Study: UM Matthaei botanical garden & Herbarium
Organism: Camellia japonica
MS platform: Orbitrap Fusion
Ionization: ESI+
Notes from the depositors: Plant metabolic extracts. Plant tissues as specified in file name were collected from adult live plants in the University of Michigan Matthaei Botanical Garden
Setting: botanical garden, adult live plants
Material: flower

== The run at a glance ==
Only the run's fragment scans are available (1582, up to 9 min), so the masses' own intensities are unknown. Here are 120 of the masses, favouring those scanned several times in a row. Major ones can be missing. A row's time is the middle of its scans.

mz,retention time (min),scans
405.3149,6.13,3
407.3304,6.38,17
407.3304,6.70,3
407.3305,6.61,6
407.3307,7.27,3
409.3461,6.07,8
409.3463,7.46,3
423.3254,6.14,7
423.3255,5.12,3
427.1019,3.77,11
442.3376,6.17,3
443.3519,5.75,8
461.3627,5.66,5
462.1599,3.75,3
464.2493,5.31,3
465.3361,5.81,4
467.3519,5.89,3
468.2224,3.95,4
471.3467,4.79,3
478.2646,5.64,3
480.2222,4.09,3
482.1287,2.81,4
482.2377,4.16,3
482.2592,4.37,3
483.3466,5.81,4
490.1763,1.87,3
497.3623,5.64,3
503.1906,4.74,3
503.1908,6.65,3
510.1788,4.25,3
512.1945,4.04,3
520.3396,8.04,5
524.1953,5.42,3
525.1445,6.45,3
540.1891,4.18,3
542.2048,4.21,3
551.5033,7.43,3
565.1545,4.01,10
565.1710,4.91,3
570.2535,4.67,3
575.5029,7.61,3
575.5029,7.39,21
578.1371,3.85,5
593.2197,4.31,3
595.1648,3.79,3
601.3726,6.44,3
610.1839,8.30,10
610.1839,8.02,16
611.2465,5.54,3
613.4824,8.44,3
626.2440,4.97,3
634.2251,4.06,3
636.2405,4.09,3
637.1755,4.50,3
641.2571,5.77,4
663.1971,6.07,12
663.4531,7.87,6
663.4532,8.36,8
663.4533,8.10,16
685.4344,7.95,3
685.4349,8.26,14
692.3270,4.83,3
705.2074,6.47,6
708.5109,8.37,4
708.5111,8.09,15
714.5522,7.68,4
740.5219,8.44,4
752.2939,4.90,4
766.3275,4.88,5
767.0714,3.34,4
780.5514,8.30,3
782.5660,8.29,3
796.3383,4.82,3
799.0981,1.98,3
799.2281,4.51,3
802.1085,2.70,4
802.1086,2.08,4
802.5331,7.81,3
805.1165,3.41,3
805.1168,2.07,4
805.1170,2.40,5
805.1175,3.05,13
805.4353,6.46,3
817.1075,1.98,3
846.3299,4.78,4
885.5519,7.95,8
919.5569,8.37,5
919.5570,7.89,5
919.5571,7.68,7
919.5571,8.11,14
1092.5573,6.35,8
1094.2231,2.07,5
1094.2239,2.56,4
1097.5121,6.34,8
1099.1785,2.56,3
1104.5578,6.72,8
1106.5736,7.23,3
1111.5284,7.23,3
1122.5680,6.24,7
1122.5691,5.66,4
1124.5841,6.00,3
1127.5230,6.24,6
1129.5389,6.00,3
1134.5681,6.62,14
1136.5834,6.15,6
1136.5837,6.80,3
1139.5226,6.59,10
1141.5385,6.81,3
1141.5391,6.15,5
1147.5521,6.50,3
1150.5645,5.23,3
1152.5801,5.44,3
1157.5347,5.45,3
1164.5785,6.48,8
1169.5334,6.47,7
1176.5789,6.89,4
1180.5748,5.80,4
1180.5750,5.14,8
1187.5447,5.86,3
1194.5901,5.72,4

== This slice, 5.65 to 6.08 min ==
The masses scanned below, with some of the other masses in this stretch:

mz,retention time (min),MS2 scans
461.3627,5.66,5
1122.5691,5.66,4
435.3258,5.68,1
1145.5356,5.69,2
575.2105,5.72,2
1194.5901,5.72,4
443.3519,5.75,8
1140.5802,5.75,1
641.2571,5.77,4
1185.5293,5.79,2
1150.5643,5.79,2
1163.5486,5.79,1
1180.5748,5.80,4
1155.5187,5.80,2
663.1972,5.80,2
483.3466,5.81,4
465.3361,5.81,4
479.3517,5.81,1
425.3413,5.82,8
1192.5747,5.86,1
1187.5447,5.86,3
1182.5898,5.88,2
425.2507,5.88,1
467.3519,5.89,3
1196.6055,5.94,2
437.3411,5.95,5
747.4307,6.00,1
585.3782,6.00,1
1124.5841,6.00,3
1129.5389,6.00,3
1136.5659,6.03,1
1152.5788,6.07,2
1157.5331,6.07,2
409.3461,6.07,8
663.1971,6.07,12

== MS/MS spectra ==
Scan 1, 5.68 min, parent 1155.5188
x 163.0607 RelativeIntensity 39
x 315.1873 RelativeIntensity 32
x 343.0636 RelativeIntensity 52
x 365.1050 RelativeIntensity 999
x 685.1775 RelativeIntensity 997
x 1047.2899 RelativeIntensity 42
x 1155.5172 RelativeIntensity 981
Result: Likely formula C54H84O25 ([M+Na]+, ion C54H84NaO25+).
Annotated peaks:
  1155.5172 = C54H84NaO25+ precursor
  365.1050 = C12H22NaO11+
  343.0636 = C12H16NaO10+
Chance of each structure for C54H84O25 [M+Na]+:
  CC1(C)CCC2(C(=O)O)C(=O)CC3(C)C(=CCC4C5(C)CCC(OC6OC(C(=O)O)C(O)C(OC7OC(CO)C(O)C(O)C7OC7OC(CO)C(O)C(O)C7O)C6OC6OC(CO)C(O)C(O)C6O)C(C)(C)C5CCC43C)C2C1, p=0.19
  other, p=0.81

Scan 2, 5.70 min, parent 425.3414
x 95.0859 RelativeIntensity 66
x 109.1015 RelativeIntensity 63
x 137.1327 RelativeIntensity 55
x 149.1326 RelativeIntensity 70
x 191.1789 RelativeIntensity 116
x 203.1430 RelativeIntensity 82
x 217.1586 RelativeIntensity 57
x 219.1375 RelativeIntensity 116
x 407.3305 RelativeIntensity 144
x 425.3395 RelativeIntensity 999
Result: Ion formula C29H45O2+; adduct and structure open.
Annotated peaks:
  425.3395 = C29H45O2+ precursor
  407.3305 = C29H43O+ (loss of H2O)
  219.1375 = C14H19O2+
  217.1586 = C15H21O+
  203.1430 = C14H19O+
  191.1789 = C14H23+
  149.1326 = C11H17+
  137.1327 = C10H17+
  109.1015 = C8H13+
  95.0859 = C7H11+

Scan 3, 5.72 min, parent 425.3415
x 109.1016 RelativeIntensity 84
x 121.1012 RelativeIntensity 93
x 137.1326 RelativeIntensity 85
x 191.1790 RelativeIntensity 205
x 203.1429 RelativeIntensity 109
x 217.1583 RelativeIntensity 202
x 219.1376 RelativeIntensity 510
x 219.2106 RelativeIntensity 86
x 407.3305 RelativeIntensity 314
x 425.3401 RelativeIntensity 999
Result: Ion formula C29H45O2+; adduct and structure open.
Annotated peaks:
  425.3401 = C29H45O2+ precursor
  407.3305 = C29H43O+ (loss of H2O)
  219.2106 = C16H27+
  219.1376 = C14H19O2+
  217.1583 = C15H21O+
  203.1429 = C14H19O+
  191.1790 = C14H23+
  137.1326 = C10H17+
  121.1012 = C9H13+
  109.1016 = C8H13+

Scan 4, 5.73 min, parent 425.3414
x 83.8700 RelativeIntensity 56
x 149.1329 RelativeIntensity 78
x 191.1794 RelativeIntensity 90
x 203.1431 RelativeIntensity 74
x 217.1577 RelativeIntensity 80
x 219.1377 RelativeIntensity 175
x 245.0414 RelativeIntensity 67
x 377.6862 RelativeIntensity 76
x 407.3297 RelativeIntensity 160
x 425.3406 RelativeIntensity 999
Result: Ion formula C29H45O2+; adduct and structure open.
Annotated peaks:
  425.3406 = C29H45O2+ precursor
  407.3297 = C29H43O+ (loss of H2O)
  219.1377 = C14H19O2+
  203.1431 = C14H19O+
  191.1794 = C14H23+
  149.1329 = C11H17+
Chance of each structure:
  CC1(C)C=C2C3=CCC4C5(C)CCC(O)C(C)(C)C5CCC4(C)C3(C)CC(=O)C2CC1 as [M+H]+, p=0.13
  CC1(C)CCC2=C(C1)C1=CC(=O)C3C4(C)CCC(O)C(C)(C)C4CCC3(C)C1(C)CC2 as [M+H]+, p=0.12
  CC1(C)CCC2(O)C(=O)CC3(C)C(=CCC4C5(C)CCC(O)C(C)(C)C5CCC43C)C2C1 as [M+H-H2O]+, p=0.11
  CC1(C)CCC2=C(C1)C1=CCC3C4(C)CCC(O)C(C)(C)C4CCC3(C)C1(C)CC2=O as [M+H]+, p=0.07
  other, p=0.57

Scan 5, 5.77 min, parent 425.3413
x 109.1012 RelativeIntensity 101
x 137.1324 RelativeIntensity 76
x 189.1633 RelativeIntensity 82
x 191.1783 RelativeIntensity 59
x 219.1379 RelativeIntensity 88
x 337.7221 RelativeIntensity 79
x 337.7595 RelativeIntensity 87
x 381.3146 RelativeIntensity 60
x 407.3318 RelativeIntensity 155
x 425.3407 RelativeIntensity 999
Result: Ion formula C29H45O2+; adduct and structure open.
Annotated peaks:
  425.3407 = C29H45O2+ precursor
  407.3318 = C29H43O+ (loss of H2O)
  381.3146 = C27H41O+ (loss of C2H4O)
  219.1379 = C14H19O2+
  189.1633 = C14H21+
  137.1324 = C10H17+
  109.1012 = C8H13+
Chance of each structure for C29H44O2 [M+H]+:
  CC(C)=CCCC(C)C1CCC2C3C(=O)C=C4C(C)(C)C(=O)CCC4(C)C3CCC12C, p=0.16
  CC(C)=CCCC(C)C1CCC2C3CC=C4C(C)(C)C(=O)CCC4(C)C3CC(=O)C12C, p=0.06
  CC1(C)CCC2=CCC3(C)C(=CCC4C5(C)CCC(=O)C(C)(CO)C5CCC43C)C2C1, p=0.04
  other, p=0.74

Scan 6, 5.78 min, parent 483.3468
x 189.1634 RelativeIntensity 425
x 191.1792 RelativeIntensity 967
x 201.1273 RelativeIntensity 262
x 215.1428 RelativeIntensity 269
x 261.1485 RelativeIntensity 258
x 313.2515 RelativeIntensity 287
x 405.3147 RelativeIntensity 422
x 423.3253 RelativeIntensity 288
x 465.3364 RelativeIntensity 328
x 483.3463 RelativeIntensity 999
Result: Ion formula C31H47O4+; adduct and structure open.
Annotated peaks:
  483.3463 = C31H47O4+ precursor
  465.3364 = C31H45O3+ (loss of H2O)
  423.3253 = C29H43O2+ (loss of C2H4O2)
  405.3147 = C29H41O+ (loss of C2H6O3)
  261.1485 = C16H21O3+
  215.1428 = C15H19O+
  201.1273 = C14H17O+
  191.1792 = C14H23+
  189.1634 = C14H21+

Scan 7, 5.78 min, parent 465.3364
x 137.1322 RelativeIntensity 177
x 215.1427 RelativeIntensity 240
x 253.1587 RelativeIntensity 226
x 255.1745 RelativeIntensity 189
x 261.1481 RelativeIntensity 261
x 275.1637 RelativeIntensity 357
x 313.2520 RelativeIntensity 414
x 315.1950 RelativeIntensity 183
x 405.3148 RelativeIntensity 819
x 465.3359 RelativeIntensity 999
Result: Ion formula C31H45O3+; adduct and structure open. Likely class: Prenol lipids.
Annotated peaks:
  465.3359 = C31H45O3+ precursor
  405.3148 = C29H41O+ (loss of C2H4O2)
  315.1950 = C20H27O3+ (loss of C11H18)
  313.2520 = C22H33O+ (loss of C9H12O2)
  275.1637 = C17H23O3+ (loss of C14H22)
  261.1481 = C16H21O3+
  255.1745 = C18H23O+
  253.1587 = C18H21O+
  215.1427 = C15H19O+
  137.1322 = C10H17+

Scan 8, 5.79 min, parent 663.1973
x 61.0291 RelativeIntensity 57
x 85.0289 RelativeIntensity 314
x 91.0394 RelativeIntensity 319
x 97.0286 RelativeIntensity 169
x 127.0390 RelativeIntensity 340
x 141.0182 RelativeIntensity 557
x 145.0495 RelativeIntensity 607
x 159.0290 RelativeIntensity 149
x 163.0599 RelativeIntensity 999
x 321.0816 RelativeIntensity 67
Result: Ion formula C24H39O21+; adduct and structure open.
Annotated peaks:
  321.0816 = C12H17O10+
  163.0599 = C6H11O5+
  159.0290 = C6H7O5+
  145.0495 = C6H9O4+
  141.0182 = C6H5O4+
  127.0390 = C6H7O3+
  97.0286 = C5H5O2+
  91.0394 = C3H7O3+
  85.0289 = C4H5O2+
  61.0291 = C2H5O2+

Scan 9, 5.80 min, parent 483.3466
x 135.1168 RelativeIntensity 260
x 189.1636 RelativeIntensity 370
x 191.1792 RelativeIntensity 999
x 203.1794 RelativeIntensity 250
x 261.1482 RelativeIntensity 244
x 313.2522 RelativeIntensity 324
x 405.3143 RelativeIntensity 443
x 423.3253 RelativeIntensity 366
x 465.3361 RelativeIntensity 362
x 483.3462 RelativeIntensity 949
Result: Ion formula C31H47O4+; adduct and structure open.
Annotated peaks:
  483.3462 = C31H47O4+ precursor
  465.3361 = C31H45O3+ (loss of H2O)
  423.3253 = C29H43O2+ (loss of C2H4O2)
  405.3143 = C29H41O+ (loss of C2H6O3)
  313.2522 = C22H33O+ (loss of C9H14O3)
  261.1482 = C16H21O3+
  203.1794 = C15H23+
  191.1792 = C14H23+
  189.1636 = C14H21+
  135.1168 = C10H15+

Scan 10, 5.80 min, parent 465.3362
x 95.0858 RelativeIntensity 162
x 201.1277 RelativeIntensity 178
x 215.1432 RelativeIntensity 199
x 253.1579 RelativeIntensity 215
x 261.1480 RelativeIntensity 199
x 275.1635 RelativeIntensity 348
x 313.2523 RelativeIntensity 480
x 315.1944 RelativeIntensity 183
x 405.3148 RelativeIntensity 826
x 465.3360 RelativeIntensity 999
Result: Ion formula C31H45O3+; adduct and structure open. Likely class: Prenol lipids.
Annotated peaks:
  465.3360 = C31H45O3+ precursor
  405.3148 = C29H41O+ (loss of C2H4O2)
  313.2523 = C22H33O+ (loss of C9H12O2)
  275.1635 = C17H23O3+ (loss of C14H22)
  261.1480 = C16H21O3+
  253.1579 = C18H21O+
  215.1432 = C15H19O+
  201.1277 = C14H17O+
  95.0858 = C7H11+

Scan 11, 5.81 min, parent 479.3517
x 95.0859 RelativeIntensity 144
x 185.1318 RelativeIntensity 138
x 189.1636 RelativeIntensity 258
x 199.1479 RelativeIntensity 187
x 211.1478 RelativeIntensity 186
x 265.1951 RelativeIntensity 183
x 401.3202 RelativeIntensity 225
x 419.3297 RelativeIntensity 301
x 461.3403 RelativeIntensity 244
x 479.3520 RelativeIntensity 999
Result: Ion formula C32H47O3+; adduct and structure open. Likely class: Prenol lipids.
Annotated peaks:
  479.3520 = C32H47O3+ precursor
  461.3403 = C32H45O2+ (loss of H2O)
  419.3297 = C30H43O+ (loss of C2H4O2)
  401.3202 = C30H41+ (loss of C2H6O3)
  265.1951 = C20H25+
  211.1478 = C16H19+
  199.1479 = C15H19+
  189.1636 = C14H21+
  185.1318 = C14H17+
  95.0859 = C7H11+

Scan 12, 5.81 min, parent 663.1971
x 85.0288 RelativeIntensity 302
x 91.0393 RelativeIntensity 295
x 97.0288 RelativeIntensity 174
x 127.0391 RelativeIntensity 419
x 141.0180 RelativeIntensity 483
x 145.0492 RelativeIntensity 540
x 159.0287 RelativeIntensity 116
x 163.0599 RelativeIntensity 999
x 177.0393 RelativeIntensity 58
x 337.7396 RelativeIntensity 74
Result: Ion formula C24H39O21+; adduct and structure open. Likely class: Organooxygen compounds.
Annotated peaks:
  177.0393 = C6H9O6+
  163.0599 = C6H11O5+
  159.0287 = C6H7O5+
  145.0492 = C6H9O4+
  141.0180 = C6H5O4+
  127.0391 = C6H7O3+
  97.0288 = C5H5O2+
  91.0393 = C3H7O3+
  85.0288 = C4H5O2+

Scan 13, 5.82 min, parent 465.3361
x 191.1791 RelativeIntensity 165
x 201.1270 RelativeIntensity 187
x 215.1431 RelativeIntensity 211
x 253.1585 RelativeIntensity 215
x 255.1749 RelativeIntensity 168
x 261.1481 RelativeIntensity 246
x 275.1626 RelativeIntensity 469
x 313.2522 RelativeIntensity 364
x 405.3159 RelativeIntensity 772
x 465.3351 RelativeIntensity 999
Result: Ion formula C31H45O3+; adduct and structure open. Likely class: Prenol lipids.
Annotated peaks:
  465.3351 = C31H45O3+ precursor
  405.3159 = C29H41O+ (loss of C2H4O2)
  313.2522 = C22H33O+ (loss of C9H12O2)
  261.1481 = C16H21O3+
  255.1749 = C18H23O+
  253.1585 = C18H21O+
  215.1431 = C15H19O+
  201.1270 = C14H17O+
  191.1791 = C14H23+

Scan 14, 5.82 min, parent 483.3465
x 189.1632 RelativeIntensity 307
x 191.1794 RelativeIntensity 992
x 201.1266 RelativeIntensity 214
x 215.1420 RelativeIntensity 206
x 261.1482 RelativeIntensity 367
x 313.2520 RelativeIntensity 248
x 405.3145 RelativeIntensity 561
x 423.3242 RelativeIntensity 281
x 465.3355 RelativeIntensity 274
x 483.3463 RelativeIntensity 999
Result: Ion formula C31H47O4+; adduct and structure open.
Annotated peaks:
  483.3463 = C31H47O4+ precursor
  465.3355 = C31H45O3+ (loss of H2O)
  405.3145 = C29H41O+ (loss of C2H6O3)
  313.2520 = C22H33O+ (loss of C9H14O3)
  261.1482 = C16H21O3+
  201.1266 = C14H17O+
  191.1794 = C14H23+
  189.1632 = C14H21+

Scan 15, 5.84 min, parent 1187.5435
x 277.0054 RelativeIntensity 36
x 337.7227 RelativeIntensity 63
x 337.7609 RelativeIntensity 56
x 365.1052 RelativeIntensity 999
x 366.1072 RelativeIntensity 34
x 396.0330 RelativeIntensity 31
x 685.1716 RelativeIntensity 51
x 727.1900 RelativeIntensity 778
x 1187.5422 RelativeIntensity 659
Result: Likely formula C55H88O26 ([M+Na]+, ion C55H88NaO26+). Another ion of the same compound would help confirm this.
Annotated peaks:
  1187.5422 = C55H88NaO26+ precursor
  727.1900 = C26H40NaO22+
  365.1052 = C12H22NaO11+

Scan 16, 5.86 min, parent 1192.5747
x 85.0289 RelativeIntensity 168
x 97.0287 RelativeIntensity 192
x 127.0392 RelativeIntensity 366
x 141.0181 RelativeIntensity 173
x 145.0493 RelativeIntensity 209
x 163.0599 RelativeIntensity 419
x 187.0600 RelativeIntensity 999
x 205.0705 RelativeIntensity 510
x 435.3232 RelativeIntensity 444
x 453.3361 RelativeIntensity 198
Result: Ion formula probably C54H91NNaO26+. Another ion of the same compound would help confirm this.
Annotated peaks:
  453.3361 = C30H45O3+
  435.3232 = C28H44NaO2+
  205.0705 = C8H13O6+
  187.0600 = C8H11O5+
  163.0599 = C6H11O5+
  145.0493 = C6H9O4+
  141.0181 = C6H5O4+
  127.0392 = C6H7O3+
  97.0287 = C5H5O2+
  85.0289 = C4H5O2+

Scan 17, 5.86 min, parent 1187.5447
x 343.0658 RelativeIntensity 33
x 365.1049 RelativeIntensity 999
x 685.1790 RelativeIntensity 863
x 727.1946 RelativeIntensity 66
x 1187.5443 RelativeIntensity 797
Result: Likely formula C55H88O26 ([M+Na]+, ion C55H88NaO26+). Another ion of the same compound would help confirm this.
Annotated peaks:
  1187.5443 = C55H88NaO26+ precursor
  727.1946 = C28H39O22+
  685.1790 = C24H38NaO21+
  365.1049 = C12H22NaO11+

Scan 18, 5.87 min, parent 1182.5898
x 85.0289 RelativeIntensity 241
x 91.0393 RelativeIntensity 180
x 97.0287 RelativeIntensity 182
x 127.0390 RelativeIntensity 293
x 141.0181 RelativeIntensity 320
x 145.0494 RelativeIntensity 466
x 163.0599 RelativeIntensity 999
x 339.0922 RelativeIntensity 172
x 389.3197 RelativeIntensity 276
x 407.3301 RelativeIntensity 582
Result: Comes out with scan 15, and the two masses fit one molecule, C55H88O26, as [M+Na]+ there and [M+NH4]+ here. That would make the ion C55H92NO26+.
Annotated peaks:
  407.3301 = C29H43O+
  389.3197 = C29H41+
  339.0922 = C12H19O11+
  163.0599 = C6H11O5+
  145.0494 = C6H9O4+
  141.0181 = C6H5O4+
  127.0390 = C6H7O3+
  97.0287 = C5H5O2+
  91.0393 = C3H7O3+
  85.0289 = C4H5O2+

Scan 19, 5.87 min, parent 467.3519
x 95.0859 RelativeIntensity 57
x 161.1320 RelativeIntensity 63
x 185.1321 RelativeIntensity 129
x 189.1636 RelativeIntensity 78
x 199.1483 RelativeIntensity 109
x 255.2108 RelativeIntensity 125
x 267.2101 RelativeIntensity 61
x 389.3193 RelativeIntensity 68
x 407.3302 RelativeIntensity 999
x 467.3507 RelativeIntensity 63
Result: Ion formula C31H47O3+; adduct and structure open.
Annotated peaks:
  467.3507 = C31H47O3+ precursor
  407.3302 = C29H43O+ (loss of C2H4O2)
  389.3193 = C29H41+ (loss of C2H6O3)
  267.2101 = C20H27+
  255.2108 = C19H27+
  199.1483 = C15H19+
  189.1636 = C14H21+
  185.1321 = C14H17+
  161.1320 = C12H17+
  95.0859 = C7H11+

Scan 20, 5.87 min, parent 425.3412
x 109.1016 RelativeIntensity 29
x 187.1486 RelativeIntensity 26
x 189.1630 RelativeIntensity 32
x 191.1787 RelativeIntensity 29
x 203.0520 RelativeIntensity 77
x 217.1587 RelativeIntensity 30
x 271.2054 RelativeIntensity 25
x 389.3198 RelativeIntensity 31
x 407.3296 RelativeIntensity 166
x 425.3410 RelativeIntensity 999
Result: Ion formula C29H45O2+; adduct and structure open. Possibly formed in the source.
Annotated peaks:
  425.3410 = C29H45O2+ precursor
  407.3296 = C29H43O+ (loss of H2O)
  389.3198 = C29H41+ (loss of 2 H2O)
  271.2054 = C19H27O+ (loss of C10H18O)
  217.1587 = C15H21O+
  191.1787 = C14H23+
  189.1630 = C14H21+
  187.1486 = C14H19+
  109.1016 = C8H13+

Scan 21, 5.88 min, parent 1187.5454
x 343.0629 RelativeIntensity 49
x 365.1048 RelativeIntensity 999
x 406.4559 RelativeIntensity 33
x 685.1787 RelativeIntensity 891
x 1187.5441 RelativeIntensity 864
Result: Likely formula C55H88O26 ([M+Na]+, ion C55H88NaO26+). Another ion of the same compound would help confirm this.
Annotated peaks:
  1187.5441 = C55H88NaO26+ precursor
  685.1787 = C24H38NaO21+
  365.1048 = C12H22NaO11+
  343.0629 = C12H16NaO10+

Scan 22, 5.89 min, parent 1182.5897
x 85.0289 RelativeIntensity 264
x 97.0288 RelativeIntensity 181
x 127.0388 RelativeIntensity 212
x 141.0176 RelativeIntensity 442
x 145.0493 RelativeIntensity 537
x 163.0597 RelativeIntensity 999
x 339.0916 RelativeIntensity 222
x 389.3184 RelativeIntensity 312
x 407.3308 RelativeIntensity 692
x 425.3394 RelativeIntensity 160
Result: Appears at about the same time as scan 15, and the two masses fit one molecule, C55H88O26, as [M+Na]+ there and [M+NH4]+ here. So this ion is probably C55H92NO26+.
Annotated peaks:
  407.3308 = C29H43O+
  339.0916 = C12H19O11+
  163.0597 = C6H11O5+
  145.0493 = C6H9O4+
  141.0176 = C6H5O4+
  127.0388 = C6H7O3+
  97.0288 = C5H5O2+
  85.0289 = C4H5O2+

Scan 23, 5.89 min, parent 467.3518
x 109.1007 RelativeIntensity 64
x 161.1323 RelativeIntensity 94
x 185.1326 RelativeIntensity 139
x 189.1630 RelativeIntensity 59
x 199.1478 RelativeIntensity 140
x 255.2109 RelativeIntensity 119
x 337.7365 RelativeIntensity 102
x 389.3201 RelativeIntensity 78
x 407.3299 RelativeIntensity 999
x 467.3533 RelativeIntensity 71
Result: Ion formula C31H47O3+; adduct and structure open.
Annotated peaks:
  467.3533 = C31H47O3+ precursor
  407.3299 = C29H43O+ (loss of C2H4O2)
  389.3201 = C29H41+ (loss of C2H6O3)
  255.2109 = C19H27+
  199.1478 = C15H19+
  189.1630 = C14H21+
  185.1326 = C14H17+
  161.1323 = C12H17+
  109.1007 = C8H13+

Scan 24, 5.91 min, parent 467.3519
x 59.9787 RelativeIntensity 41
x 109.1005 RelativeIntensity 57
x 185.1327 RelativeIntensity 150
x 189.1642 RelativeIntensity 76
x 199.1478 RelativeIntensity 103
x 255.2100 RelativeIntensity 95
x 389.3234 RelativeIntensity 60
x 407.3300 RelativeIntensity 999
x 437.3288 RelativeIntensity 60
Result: Ion formula C31H47O3+; adduct and structure open.
Annotated peaks:
  407.3300 = C29H43O+ (loss of C2H4O2)
  255.2100 = C19H27+
  199.1478 = C15H19+
  189.1642 = C14H21+
  185.1327 = C14H17+
  109.1005 = C8H13+

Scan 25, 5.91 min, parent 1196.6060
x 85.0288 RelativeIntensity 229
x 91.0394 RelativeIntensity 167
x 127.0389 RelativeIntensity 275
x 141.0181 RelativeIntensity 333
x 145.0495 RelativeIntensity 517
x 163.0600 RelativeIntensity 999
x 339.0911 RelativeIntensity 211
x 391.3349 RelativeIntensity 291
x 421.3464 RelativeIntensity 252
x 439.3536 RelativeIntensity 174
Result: Likely formula C56H90O26 ([M+NH4]+, ion C56H94NO26+). Likely class: Prenol lipids.
Annotated peaks:
  421.3464 = C30H45O+
  391.3349 = C29H43+
  339.0911 = C12H19O11+
  163.0600 = C6H11O5+
  145.0495 = C6H9O4+
  141.0181 = C6H5O4+
  127.0389 = C6H7O3+
  91.0394 = C3H7O3+
  85.0288 = C4H5O2+

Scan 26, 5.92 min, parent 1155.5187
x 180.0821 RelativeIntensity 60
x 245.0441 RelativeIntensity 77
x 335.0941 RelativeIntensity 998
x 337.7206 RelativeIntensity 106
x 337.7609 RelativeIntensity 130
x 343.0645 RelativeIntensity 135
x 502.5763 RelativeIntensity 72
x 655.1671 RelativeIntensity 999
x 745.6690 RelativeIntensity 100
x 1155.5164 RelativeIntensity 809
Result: Ion formula probably C54H84NaO25+.

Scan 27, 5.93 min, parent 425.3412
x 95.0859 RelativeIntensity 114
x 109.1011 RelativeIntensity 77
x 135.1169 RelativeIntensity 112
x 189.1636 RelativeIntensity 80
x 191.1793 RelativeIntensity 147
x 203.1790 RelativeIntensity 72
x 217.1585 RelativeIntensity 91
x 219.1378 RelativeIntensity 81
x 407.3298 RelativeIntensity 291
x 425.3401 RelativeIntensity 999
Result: Ion formula C29H45O2+; adduct and structure open. Possibly formed in the source.
Annotated peaks:
  425.3401 = C29H45O2+ precursor
  407.3298 = C29H43O+ (loss of H2O)
  219.1378 = C14H19O2+
  217.1585 = C15H21O+
  203.1790 = C15H23+
  191.1793 = C14H23+
  189.1636 = C14H21+
  135.1169 = C10H15+
  109.1011 = C8H13+
  95.0859 = C7H11+

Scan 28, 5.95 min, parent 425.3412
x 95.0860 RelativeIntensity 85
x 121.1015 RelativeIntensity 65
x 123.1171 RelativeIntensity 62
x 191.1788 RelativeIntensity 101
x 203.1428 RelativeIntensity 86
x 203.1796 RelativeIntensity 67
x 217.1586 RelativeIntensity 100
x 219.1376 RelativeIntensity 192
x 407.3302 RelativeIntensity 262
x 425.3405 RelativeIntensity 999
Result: Ion formula C29H45O2+; adduct and structure open.
Annotated peaks:
  425.3405 = C29H45O2+ precursor
  407.3302 = C29H43O+ (loss of H2O)
  219.1376 = C14H19O2+
  217.1586 = C15H21O+
  203.1796 = C15H23+
  203.1428 = C14H19O+
  191.1788 = C14H23+
  123.1171 = C9H15+
  121.1015 = C9H13+
  95.0860 = C7H11+

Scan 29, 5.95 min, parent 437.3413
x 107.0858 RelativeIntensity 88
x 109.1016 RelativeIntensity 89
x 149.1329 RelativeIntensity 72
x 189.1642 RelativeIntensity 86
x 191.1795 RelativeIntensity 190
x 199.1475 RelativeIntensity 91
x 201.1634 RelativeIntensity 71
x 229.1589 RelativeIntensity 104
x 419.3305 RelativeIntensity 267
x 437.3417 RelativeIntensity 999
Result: Ion formula C30H45O2+; adduct and structure open. Likely class: Prenol lipids. Possibly formed in the source.
Annotated peaks:
  437.3417 = C30H45O2+ precursor
  419.3305 = C30H43O+ (loss of H2O)
  229.1589 = C16H21O+
  201.1634 = C15H21+
  199.1475 = C15H19+
  191.1795 = C14H23+
  189.1642 = C14H21+
  149.1329 = C11H17+
  109.1016 = C8H13+
  107.0858 = C8H11+

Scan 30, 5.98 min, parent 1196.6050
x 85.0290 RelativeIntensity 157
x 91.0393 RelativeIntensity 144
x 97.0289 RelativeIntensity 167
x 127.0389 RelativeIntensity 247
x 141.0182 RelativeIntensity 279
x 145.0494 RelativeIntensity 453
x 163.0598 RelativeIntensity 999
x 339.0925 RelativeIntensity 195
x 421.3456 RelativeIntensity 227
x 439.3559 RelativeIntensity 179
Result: Likely formula C56H90O26 ([M+NH4]+, ion C56H94NO26+). Likely class: Prenol lipids.
Annotated peaks:
  439.3559 = C30H47O2+
  421.3456 = C30H45O+
  339.0925 = C12H19O11+
  163.0598 = C6H11O5+
  145.0494 = C6H9O4+
  141.0182 = C6H5O4+
  127.0389 = C6H7O3+
  97.0289 = C5H5O2+
  91.0393 = C3H7O3+
  85.0290 = C4H5O2+

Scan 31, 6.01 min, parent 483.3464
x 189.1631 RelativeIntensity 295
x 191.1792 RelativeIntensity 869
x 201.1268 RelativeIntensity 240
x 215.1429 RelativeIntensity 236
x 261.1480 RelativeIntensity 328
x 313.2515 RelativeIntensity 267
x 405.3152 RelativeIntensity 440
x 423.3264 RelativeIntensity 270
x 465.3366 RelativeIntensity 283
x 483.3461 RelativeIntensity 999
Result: The ion is best explained as C31H47O4+.
Annotated peaks:
  483.3461 = C31H47O4+ precursor
  465.3366 = C31H45O3+ (loss of H2O)
  423.3264 = C29H43O2+ (loss of C2H4O2)
  405.3152 = C29H41O+ (loss of C2H6O3)
  261.1480 = C16H21O3+
  215.1429 = C15H19O+
  201.1268 = C14H17O+
  191.1792 = C14H23+
  189.1631 = C14H21+

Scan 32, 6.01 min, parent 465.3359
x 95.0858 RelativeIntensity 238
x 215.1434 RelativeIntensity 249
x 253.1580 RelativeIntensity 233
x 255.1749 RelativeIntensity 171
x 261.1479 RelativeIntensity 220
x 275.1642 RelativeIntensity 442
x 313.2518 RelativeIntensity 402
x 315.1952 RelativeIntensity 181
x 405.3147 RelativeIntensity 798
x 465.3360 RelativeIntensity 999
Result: Ion formula C31H45O3+; adduct and structure open. Likely class: Prenol lipids.
Annotated peaks:
  465.3360 = C31H45O3+ precursor
  405.3147 = C29H41O+ (loss of C2H4O2)
  315.1952 = C20H27O3+ (loss of C11H18)
  313.2518 = C22H33O+ (loss of C9H12O2)
  275.1642 = C17H23O3+ (loss of C14H22)
  261.1479 = C16H21O3+
  255.1749 = C18H23O+
  253.1580 = C18H21O+
  215.1434 = C15H19O+
  95.0858 = C7H11+

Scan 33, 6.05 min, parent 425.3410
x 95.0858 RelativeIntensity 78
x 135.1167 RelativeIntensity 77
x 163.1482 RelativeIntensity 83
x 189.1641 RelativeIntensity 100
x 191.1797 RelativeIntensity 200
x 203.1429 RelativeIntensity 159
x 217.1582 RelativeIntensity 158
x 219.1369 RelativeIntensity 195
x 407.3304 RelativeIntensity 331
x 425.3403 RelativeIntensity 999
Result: Ion formula C29H45O2+; adduct and structure open. Possibly formed in the source.
Annotated peaks:
  425.3403 = C29H45O2+ precursor
  407.3304 = C29H43O+ (loss of H2O)
  217.1582 = C15H21O+
  203.1429 = C14H19O+
  191.1797 = C14H23+
  189.1641 = C14H21+
  163.1482 = C12H19+
  135.1167 = C10H15+
  95.0858 = C7H11+

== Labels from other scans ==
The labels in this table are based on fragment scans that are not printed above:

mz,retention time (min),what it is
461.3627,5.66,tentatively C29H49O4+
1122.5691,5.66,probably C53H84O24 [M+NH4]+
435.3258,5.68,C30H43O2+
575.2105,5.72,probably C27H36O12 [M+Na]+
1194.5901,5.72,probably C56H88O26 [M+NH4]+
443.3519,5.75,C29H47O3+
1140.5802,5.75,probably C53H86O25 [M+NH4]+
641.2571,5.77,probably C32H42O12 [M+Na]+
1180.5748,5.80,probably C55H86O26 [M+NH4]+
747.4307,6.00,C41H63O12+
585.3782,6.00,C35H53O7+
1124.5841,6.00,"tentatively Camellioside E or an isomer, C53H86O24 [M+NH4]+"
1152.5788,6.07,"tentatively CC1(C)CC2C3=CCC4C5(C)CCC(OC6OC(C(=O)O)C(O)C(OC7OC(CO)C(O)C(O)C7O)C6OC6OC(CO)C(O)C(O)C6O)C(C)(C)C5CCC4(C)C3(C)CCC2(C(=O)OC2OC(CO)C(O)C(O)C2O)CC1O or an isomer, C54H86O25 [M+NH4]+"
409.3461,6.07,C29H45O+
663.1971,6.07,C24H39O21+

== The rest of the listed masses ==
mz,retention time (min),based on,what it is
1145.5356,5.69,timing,probably [M+Na]+ of the molecule that gives 1140.5802 (C53H86O25)
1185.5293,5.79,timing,probably [M+Na]+ of the molecule that gives 1180.5748 (C55H86O26)
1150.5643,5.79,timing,probably [M+NH4]+ of the molecule that gives 1155.5187 (C54H84O25)
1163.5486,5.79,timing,probably [M+H]+ of the molecule that gives 1180.5748 (C55H86O26)
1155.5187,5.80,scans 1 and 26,probably C54H84O25 [M+Na]+
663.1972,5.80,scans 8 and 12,C24H39O21+
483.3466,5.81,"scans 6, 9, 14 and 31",C31H47O4+
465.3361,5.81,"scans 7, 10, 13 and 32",C31H45O3+
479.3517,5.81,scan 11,C32H47O3+
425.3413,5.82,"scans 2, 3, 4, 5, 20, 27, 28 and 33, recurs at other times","C29H45O2+ (perhaps background, or a peak's tail)"
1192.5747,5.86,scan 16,tentatively C54H91NNaO26+
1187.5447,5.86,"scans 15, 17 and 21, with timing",probably [M+Na]+ of the molecule that gives 1182.5898 (C55H88O26)
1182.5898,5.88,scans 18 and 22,probably C55H88O26 [M+NH4]+
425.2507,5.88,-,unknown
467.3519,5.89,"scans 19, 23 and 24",C31H47O3+
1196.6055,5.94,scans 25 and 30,probably C56H90O26 [M+NH4]+
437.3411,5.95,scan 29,C30H45O2+
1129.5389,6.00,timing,probably [M+Na]+ of the molecule that gives 1124.5841 (tentatively Camellioside E or an isomer)
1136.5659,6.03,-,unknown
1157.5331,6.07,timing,probably [M+Na]+ of the molecule that gives 1152.5788 (C54H86O25)

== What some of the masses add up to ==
- At 5.75 min, 2 masses probably come from one molecule, C53H86O25: 1140.5802 [M+NH4]+ and 1145.5356 [M+Na]+.
- At 5.80 min, 3 masses probably come from one molecule, C55H86O26: 1180.5748 [M+NH4]+, 1163.5486 [M+H]+ and 1185.5293 [M+Na]+.
- At 5.80 min, 2 masses probably come from one molecule, C54H84O25: 1155.5187 [M+Na]+ and 1150.5643 [M+NH4]+.
- At 5.88 min, 2 masses probably come from one molecule, C55H88O26: 1182.5898 [M+NH4]+ and 1187.5447 [M+Na]+.
- At 6.00 min, 2 masses probably come from one molecule, tentatively Camellioside E or an isomer (C53H86O24): 1124.5841 [M+NH4]+ and 1129.5389 [M+Na]+.
- At 6.07 min, 2 masses probably come from one molecule, tentatively CC1(C)CC2C3=CCC4C5(C)CCC(OC6OC(C(=O)O)C(O)C(OC7OC(CO)C(O)C(O)C7O)C6OC6OC(CO)C(O)C(O)C6O)C(C)(C)C5CCC4(C)C3(C)CCC2(C(=O)OC2OC(CO)C(O)C(O)C2O)CC1O or an isomer (C54H86O25): 1152.5788 [M+NH4]+ and 1157.5331 [M+Na]+.